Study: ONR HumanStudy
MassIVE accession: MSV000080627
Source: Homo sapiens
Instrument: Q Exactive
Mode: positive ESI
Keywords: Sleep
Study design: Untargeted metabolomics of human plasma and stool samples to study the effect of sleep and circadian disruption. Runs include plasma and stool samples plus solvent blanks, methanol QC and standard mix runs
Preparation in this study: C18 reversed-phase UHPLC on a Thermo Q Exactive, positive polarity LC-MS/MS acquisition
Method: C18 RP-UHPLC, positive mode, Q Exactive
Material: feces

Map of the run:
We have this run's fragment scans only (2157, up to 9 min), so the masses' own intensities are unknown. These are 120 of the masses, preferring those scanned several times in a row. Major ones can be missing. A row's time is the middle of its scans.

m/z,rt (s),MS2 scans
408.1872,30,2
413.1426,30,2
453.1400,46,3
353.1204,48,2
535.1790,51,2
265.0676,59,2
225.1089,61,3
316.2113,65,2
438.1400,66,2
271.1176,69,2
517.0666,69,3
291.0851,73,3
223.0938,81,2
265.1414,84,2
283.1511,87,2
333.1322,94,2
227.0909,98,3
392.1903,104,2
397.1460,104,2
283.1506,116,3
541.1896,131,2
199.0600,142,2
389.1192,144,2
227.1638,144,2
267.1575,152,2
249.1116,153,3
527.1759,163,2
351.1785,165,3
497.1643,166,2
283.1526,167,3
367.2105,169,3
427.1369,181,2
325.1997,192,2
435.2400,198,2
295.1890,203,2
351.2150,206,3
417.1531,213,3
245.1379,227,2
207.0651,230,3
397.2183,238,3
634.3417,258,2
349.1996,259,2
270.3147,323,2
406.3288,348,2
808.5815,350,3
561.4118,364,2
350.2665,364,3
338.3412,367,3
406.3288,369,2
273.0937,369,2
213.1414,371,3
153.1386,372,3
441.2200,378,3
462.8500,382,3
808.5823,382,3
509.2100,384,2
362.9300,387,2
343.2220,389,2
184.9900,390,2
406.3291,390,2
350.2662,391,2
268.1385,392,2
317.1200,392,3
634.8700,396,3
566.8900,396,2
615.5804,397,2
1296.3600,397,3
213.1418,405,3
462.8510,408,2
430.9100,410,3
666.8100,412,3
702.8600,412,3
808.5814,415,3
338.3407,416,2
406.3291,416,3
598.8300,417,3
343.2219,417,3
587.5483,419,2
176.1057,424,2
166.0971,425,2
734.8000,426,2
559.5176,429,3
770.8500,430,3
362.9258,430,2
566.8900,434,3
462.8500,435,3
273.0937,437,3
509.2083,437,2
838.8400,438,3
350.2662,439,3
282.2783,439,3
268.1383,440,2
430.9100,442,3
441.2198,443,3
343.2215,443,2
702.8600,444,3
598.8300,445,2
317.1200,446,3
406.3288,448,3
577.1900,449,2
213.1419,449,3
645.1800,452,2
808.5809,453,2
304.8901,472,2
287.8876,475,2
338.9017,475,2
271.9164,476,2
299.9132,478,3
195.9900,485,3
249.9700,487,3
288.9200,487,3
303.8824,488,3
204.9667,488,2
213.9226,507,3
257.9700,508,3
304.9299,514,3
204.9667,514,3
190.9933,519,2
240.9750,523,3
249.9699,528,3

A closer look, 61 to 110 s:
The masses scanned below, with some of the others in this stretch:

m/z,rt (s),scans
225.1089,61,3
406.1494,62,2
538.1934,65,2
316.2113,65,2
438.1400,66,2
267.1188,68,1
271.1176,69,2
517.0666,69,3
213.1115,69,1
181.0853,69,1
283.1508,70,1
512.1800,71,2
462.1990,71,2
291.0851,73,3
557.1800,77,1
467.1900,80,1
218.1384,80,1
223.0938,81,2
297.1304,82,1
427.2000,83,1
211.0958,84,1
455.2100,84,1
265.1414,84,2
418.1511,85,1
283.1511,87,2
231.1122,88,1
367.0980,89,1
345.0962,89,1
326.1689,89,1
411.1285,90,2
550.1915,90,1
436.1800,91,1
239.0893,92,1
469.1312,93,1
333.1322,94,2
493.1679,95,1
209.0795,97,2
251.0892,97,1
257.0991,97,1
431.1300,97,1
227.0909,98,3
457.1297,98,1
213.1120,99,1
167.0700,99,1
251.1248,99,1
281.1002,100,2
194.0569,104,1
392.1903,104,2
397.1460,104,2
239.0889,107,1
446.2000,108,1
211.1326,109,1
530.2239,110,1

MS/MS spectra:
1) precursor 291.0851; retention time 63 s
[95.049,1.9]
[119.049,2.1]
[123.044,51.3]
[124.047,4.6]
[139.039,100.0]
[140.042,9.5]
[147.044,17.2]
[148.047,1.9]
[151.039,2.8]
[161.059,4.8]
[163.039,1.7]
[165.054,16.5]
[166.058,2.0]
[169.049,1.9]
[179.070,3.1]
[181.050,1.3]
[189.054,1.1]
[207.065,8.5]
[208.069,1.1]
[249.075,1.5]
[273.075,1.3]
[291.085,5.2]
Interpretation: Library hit: epicatechin; C15H14O6; [M+H]+; c1(O)cc(C2Oc3cc(O)cc(O)c3CC2O)ccc1O. Could also be 3`,4,4`,5,7-Pentahydroxyflavan (Oc1cc(O)c2c(c1)OC(c1ccc(O)c(O)c1)CC2O).
Annotated peaks: 95.049 = C6H7O+ (loss of C9H8O5); 119.049 = C8H7O+ (loss of C7H8O5); 123.044 = C7H7O2+ (loss of C8H8O4); 139.039 = C7H7O3+ (loss of C8H8O3); 147.044 = C9H7O2+ (loss of C6H8O4); 151.039 = C8H7O3+ (loss of C7H8O3); 161.059 = C10H9O2+ (loss of C5H6O4); 163.039 = C9H7O3+ (loss of C6H8O3); 165.054 = C9H9O3+ (loss of C6H6O3); 169.049 = C8H9O4+ (loss of C7H6O2); 179.070 = C10H11O3+ (loss of C5H4O3); 181.050 = C9H9O4+ (loss of C6H6O2); 189.054 = C11H9O3+ (loss of C4H6O3); 207.065 = C11H11O4+ (loss of C4H4O2); 291.085 = precursor

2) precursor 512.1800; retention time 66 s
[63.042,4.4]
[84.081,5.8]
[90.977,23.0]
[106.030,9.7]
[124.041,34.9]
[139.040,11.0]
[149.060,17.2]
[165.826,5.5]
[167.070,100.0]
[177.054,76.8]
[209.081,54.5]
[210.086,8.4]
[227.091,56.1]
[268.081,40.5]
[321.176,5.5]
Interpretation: Ion C23H30NO12+, likely [M+H]+ of C23H29NO12; structure open.
Annotated peaks: 84.081 = C5H10N+; 106.030 = C6H4NO+; 139.040 = C7H7O3+; 149.060 = C9H9O2+; 167.070 = C9H11O3+; 177.054 = C10H9O3+; 209.081 = C11H13O4+; 227.091 = C11H15O5+; 268.081 = C12H14NO6+

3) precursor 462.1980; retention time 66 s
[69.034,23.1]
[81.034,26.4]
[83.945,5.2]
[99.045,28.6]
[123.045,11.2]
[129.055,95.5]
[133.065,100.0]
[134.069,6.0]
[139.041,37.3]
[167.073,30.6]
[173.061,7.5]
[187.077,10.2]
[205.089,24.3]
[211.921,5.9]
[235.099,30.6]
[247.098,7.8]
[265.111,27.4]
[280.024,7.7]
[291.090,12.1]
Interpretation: Best ion formula, uncertain: C20H32NO11+.
Annotated peaks: 69.034 = C4H5O+; 81.034 = C5H5O+; 99.045 = C5H7O2+; 123.045 = C7H7O2+; 129.055 = C6H9O3+; 133.065 = C9H9O+; 173.061 = C11H9O2+; 247.098 = C14H15O4+; 291.090 = C8H19O11+ (loss of C12H13N)

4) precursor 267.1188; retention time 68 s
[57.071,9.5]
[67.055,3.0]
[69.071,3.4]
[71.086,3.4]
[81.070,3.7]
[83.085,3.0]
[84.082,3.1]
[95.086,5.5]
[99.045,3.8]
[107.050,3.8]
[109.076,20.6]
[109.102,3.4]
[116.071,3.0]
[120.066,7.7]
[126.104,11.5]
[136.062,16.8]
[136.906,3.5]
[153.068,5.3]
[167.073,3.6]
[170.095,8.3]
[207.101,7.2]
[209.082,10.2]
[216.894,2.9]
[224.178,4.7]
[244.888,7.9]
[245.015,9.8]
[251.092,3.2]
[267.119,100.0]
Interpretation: By mass alone: 116.071 C5H10NO2+, 109.102 C8H13+, 107.050 C7H7O+, 95.086 C7H11+, 84.082 C5H10N+, 83.085 C6H11+, 81.070 C6H9+, 71.086 C5H11+, 69.071 C5H9+, 67.055 C5H7+, 57.071 C4H9+.

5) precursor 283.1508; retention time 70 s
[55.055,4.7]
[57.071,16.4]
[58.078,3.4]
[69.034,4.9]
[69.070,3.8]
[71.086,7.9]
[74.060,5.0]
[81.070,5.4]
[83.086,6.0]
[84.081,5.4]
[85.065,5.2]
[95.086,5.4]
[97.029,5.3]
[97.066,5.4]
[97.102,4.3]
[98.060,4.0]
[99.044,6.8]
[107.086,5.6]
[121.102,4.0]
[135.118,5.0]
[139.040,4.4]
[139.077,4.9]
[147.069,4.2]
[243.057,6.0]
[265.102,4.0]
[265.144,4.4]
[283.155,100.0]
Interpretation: By mass alone: 135.118 C10H15+, 121.102 C9H13+, 107.086 C8H11+, 97.102 C7H13+, 97.066 C6H9O+, 95.086 C7H11+, 84.081 C5H10N+, 83.086 C6H11+, 81.070 C6H9+, 74.060 C3H8NO+, 71.086 C5H11+, 69.070 C5H9+, 57.071 C4H9+, 55.055 C4H7+. Possible markers: 84.081 (lysine or pipecolate immonium). Formula candidates: C10H23N2O7+, score 0.08.

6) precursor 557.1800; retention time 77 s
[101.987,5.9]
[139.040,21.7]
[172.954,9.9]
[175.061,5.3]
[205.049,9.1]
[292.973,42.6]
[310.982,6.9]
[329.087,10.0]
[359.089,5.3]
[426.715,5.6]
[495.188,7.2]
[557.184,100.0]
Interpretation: Formula candidates: C24H33N2O11S+, score 0.09.

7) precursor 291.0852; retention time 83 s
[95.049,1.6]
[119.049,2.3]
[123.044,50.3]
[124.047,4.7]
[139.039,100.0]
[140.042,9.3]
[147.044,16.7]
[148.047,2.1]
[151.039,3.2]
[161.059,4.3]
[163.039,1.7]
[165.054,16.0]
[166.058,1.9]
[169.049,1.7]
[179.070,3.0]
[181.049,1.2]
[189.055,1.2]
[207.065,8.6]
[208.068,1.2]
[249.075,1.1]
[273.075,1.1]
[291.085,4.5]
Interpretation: Putatively epicatechin (C15H14O6, [M+H]+): Oc1cc(O)c2c(c1)OC(c1ccc(O)c(O)c1)C(O)C2 Alternative with the same formula: 3`,4,4`,5,7-Pentahydroxyflavan (Oc1cc(O)c2c(c1)OC(c1ccc(O)c(O)c1)CC2O).
Annotated peaks: 95.049 = C6H7O+ (loss of C9H8O5); 119.049 = C8H7O+ (loss of C7H8O5); 123.044 = C7H7O2+ (loss of C8H8O4); 139.039 = C7H7O3+ (loss of C8H8O3); 147.044 = C9H7O2+ (loss of C6H8O4); 151.039 = C8H7O3+ (loss of C7H8O3); 161.059 = C10H9O2+ (loss of C5H6O4); 163.039 = C9H7O3+ (loss of C6H8O3); 165.054 = C9H9O3+ (loss of C6H6O3); 169.049 = C8H9O4+ (loss of C7H6O2); 179.070 = C10H11O3+ (loss of C5H4O3); 181.049 = C9H9O4+ (loss of C6H6O2); 189.055 = C11H9O3+ (loss of C4H6O3); 207.065 = C11H11O4+ (loss of C4H4O2); 291.085 = precursor

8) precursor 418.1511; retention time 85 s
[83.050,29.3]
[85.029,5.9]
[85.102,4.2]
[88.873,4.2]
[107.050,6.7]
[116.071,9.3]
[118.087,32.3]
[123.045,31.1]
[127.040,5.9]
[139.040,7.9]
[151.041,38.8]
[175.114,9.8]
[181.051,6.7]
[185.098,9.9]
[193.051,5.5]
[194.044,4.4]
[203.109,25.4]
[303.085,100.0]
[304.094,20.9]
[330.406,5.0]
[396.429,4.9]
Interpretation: Ion C21H24NO8+, likely [M+H]+ of C21H23NO8; structure open.
Possible structures for C21H23NO8 [M+H]+ (probability): 0.14 O=C(O)C1CCCN1Cc1c(O)cc(O)c2c1OC(c1ccc(O)c(O)c1)C(O)C2 (in silico); 0.86 something else
Annotated peaks: 83.050 = C5H7O+; 85.029 = C4H5O2+; 85.102 = C6H13+; 107.050 = C7H7O+; 116.071 = C5H10NO2+; 118.087 = C5H12NO2+; 123.045 = C7H7O2+; 127.040 = C6H7O3+; 139.040 = C7H7O3+; 193.051 = C10H9O4+; 194.044 = C9H8NO4+; 303.085 = C16H15O6+ (loss of C5H9NO2)

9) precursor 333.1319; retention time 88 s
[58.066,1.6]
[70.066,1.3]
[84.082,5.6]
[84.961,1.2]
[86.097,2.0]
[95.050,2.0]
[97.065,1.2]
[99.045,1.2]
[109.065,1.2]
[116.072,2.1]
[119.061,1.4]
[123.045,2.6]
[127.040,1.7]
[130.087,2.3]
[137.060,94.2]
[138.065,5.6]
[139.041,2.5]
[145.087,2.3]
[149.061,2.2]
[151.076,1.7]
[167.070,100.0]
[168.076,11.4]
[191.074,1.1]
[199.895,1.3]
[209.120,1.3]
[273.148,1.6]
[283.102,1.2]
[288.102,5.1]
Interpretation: Ion formula C18H21O6+; adduct and structure open.
Annotated peaks: 137.060 = C8H9O2+ (loss of C10H12O4); 167.070 = C9H11O3+ (loss of C9H10O3)

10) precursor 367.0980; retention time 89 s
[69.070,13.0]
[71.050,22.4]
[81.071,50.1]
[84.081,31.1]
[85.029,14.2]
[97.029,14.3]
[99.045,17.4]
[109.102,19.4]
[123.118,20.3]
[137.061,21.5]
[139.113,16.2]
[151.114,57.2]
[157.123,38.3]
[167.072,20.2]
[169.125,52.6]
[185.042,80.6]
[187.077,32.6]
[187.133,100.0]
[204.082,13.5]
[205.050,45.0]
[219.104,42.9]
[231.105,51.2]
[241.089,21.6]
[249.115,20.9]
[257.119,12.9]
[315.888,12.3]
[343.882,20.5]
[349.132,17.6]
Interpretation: By mass alone: 157.123 C9H17O2+, 139.113 C9H15O+, 123.118 C9H15+, 109.102 C8H13+, 85.029 C4H5O2+, 84.081 C5H10N+, 81.071 C6H9+, 69.070 C5H9+. Possible markers: 84.081 (lysine or pipecolate immonium).

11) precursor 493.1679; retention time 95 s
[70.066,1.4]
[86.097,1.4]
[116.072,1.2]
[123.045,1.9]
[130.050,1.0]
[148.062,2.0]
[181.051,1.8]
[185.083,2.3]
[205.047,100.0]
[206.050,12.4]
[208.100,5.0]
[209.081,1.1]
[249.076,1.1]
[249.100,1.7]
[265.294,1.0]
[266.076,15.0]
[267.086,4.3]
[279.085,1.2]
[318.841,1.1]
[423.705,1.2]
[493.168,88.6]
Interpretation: Ion C22H30NaO11+, likely [M+Na]+ of C22H30O11; structure open.
Possible structures for C22H30O11 [M+Na]+ (probability): 0.18 COc1cc(C(O)C(CO)Oc2c(OC)cc(C(O)C(O)CO)cc2OC)cc(OC)c1O (in silico); 0.82 something else
Annotated peaks: 205.047 = C9H10NaO4+; 493.168 = precursor

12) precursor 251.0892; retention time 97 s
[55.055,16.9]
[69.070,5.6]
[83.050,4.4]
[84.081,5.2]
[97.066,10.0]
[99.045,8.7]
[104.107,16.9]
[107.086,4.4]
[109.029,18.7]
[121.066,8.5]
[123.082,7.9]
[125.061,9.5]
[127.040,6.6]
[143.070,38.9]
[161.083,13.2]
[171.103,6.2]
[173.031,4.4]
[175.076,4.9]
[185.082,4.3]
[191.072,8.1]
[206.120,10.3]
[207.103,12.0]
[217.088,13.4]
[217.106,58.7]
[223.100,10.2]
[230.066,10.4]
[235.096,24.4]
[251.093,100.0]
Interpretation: Best ion formula, uncertain: C11H16NaO5+.

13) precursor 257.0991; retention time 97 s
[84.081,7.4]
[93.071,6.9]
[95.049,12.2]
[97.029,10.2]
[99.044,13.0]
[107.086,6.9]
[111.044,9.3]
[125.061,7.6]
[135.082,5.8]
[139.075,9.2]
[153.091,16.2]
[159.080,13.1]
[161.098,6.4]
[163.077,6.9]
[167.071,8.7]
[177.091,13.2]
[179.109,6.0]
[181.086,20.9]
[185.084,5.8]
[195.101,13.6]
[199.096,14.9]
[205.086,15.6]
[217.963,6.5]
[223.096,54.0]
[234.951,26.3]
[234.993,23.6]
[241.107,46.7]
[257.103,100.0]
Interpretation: By mass alone: 107.086 C8H11+, 93.071 C7H9+.

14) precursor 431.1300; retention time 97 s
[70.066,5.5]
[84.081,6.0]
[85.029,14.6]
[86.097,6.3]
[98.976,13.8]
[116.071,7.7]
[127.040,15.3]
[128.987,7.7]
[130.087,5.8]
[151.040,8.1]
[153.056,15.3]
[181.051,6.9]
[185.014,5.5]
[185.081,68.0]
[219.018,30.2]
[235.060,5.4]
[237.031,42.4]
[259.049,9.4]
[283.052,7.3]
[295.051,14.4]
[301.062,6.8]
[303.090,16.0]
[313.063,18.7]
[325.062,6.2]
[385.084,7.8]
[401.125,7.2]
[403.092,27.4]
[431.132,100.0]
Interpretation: By mass alone: 130.087 C6H12NO2+, 116.071 C5H10NO2+, 86.097 C5H12N+, 85.029 C4H5O2+, 84.081 C5H10N+, 70.066 C4H8N+.

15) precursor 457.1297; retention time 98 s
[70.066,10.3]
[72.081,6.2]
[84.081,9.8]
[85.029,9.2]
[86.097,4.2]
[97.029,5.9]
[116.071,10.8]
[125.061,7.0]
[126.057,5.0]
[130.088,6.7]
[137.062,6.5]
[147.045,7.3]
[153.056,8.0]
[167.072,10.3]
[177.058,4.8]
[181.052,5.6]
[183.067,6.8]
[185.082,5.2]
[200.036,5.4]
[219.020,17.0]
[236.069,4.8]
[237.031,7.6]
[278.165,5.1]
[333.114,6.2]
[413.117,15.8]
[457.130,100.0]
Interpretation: By mass alone: 125.061 C7H9O2+, 116.071 C5H10NO2+, 86.097 C5H12N+, 85.029 C4H5O2+, 84.081 C5H10N+, 72.081 C4H10N+, 70.066 C4H8N+. Possible markers: 86.097 (leucine or isoleucine immonium), 84.081 (lysine or pipecolate immonium), 70.066 (proline immonium).

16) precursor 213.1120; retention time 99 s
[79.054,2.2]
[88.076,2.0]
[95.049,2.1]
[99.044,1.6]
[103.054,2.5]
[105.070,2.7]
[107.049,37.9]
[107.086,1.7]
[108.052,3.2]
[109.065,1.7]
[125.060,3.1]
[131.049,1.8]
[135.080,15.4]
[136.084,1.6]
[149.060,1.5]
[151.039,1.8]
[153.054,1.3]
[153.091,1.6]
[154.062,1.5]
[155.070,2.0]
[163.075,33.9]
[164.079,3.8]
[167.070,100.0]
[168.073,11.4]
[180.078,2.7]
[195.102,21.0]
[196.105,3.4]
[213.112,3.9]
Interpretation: [M+H]+ of C11H16O4; best candidate, uncertain: 4-(3-hydroxypropyl)-2,6-dimethoxyphenol, COc1cc(CCCO)cc(OC)c1O. Likely class: Phenols.
Possible structures for C11H16O4 [M+H]+ (probability): 0.69 4-(3-hydroxypropyl)-2,6-dimethoxyphenol, COc1cc(CCCO)cc(OC)c1O; 0.31 something else
Annotated peaks: 107.049 = C7H7O+ (loss of C4H10O3); 135.080 = C9H11O+ (loss of C2H6O3); 163.075 = C10H11O2+; 167.070 = C9H11O3+ (loss of C2H6O); 195.102 = C11H15O3+ (loss of H2O); 213.112 = precursor

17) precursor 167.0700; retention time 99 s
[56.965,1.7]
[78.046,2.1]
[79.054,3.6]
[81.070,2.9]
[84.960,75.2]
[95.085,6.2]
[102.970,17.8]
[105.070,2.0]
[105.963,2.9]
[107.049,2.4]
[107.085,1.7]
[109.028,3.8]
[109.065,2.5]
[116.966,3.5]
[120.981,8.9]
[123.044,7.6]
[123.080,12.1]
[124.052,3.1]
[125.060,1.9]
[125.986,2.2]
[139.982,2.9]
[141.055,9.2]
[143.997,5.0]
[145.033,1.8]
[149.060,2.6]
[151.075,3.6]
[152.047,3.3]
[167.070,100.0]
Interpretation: Ion formula C9H11O3+; adduct and structure open. This scan alone may not settle the call.

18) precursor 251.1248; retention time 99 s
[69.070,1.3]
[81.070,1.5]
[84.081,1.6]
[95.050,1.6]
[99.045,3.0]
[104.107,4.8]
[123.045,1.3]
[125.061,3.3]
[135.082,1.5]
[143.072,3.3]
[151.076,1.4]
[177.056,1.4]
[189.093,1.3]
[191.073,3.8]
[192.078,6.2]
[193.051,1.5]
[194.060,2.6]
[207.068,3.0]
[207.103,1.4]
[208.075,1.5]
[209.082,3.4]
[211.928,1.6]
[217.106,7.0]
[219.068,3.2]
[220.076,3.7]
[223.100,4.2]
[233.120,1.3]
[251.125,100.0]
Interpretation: By mass alone: 125.061 C7H9O2+, 104.107 C5H14NO+, 99.045 C5H7O2+, 84.081 C5H10N+, 81.070 C6H9+, 69.070 C5H9+. Possible markers: 104.107 (choline), 84.081 (lysine or pipecolate immonium).

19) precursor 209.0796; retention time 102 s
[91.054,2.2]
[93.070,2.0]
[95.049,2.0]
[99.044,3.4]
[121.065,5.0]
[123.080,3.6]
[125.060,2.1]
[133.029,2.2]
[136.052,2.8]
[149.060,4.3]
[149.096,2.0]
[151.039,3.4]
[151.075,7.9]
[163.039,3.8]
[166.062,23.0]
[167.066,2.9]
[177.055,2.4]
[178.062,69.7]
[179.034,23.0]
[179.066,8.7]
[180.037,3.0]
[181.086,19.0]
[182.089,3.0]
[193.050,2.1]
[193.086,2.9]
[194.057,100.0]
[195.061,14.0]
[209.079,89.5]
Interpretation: Ion formula C11H13O4+; adduct and structure open.
Annotated peaks: 121.065 = C8H9O+ (loss of C3H4O3); 149.060 = C9H9O2+ (loss of C2H4O2); 151.075 = C9H11O2+ (loss of C2H2O2); 179.034 = C9H7O4+ (loss of C2H6); 181.086 = C10H13O3+ (loss of CO); 209.079 = precursor

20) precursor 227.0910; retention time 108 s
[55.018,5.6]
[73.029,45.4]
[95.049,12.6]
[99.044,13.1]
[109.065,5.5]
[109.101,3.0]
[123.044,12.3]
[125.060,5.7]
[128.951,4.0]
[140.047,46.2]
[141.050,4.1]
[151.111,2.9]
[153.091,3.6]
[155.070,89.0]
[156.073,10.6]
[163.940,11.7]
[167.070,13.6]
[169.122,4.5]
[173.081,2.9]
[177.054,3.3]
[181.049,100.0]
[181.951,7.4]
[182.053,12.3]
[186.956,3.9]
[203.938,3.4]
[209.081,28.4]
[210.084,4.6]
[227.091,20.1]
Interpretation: Ion formula C11H15O5+; adduct and structure open.
Annotated peaks: 55.018 = C3H3O+ (loss of C8H12O4); 73.029 = C3H5O2+ (loss of C8H10O3); 95.049 = C6H7O+ (loss of C5H8O4); 99.044 = C5H7O2+ (loss of C6H8O3); 109.065 = C7H9O+ (loss of C4H6O4); 123.044 = C7H7O2+ (loss of C4H8O3); 125.060 = C7H9O2+ (loss of C4H6O3); 155.070 = C8H11O3+ (loss of C3H4O2); 167.070 = C9H11O3+ (loss of C2H4O2); 181.049 = C9H9O4+ (loss of C2H6O); 209.081 = C11H13O4+ (loss of H2O); 227.091 = precursor

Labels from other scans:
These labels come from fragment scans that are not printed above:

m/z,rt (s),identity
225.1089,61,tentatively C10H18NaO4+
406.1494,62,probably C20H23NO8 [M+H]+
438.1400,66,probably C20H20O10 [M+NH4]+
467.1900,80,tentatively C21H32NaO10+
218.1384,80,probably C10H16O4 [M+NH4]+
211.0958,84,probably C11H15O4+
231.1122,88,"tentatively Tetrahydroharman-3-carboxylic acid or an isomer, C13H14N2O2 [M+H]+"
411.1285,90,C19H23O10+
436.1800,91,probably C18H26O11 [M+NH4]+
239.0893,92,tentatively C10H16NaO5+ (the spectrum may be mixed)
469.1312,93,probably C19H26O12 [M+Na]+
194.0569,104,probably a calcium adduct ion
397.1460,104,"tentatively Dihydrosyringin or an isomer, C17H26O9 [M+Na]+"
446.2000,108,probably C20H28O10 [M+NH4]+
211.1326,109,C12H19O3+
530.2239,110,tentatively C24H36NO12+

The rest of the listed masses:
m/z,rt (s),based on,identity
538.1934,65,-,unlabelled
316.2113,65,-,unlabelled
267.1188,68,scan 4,unlabelled
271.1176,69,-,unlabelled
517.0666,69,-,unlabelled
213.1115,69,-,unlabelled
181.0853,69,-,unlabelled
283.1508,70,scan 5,unlabelled
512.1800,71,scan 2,probably C23H29NO12 [M+H]+
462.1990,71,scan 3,tentatively C20H32NO11+
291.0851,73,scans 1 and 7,"putatively epicatechin or an isomer, C15H14O6 [M+H]+"
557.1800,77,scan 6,unlabelled
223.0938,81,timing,probably [M+Na]+ of the molecule that gives 218.1384 (C10H16O4)
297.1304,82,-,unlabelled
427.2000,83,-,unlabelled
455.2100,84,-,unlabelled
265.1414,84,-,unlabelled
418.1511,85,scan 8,probably C21H23NO8 [M+H]+
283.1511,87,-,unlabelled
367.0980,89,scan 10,unlabelled
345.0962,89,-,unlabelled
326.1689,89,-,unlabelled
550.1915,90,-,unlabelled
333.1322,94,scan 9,C18H21O6+
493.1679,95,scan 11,probably C22H30O11 [M+Na]+
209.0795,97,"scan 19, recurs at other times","C11H13O4+ (perhaps background, or a peak's tail)"
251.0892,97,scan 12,tentatively C11H16NaO5+
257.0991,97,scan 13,unlabelled
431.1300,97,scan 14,unlabelled
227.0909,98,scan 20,C11H15O5+
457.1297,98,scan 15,unlabelled
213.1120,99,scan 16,"tentatively 4-(3-hydroxypropyl)-2,6-dimethoxyphenol, C11H16O4 [M+H]+"
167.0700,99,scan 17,probably C9H11O3+
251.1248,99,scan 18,unlabelled
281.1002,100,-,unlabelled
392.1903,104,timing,probably [M+NH4]+ of the molecule that gives 397.1460 (tentatively Dihydrosyringin or an isomer)
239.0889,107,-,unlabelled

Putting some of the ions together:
- At 80 s, 2 masses probably come from one molecule, C10H16O4: 218.1384 [M+NH4]+ and 223.0938 [M+Na]+.
- At 104 s, 2 masses probably come from one molecule, tentatively Dihydrosyringin or an isomer (C17H26O9): 397.1460 [M+Na]+ and 392.1903 [M+NH4]+.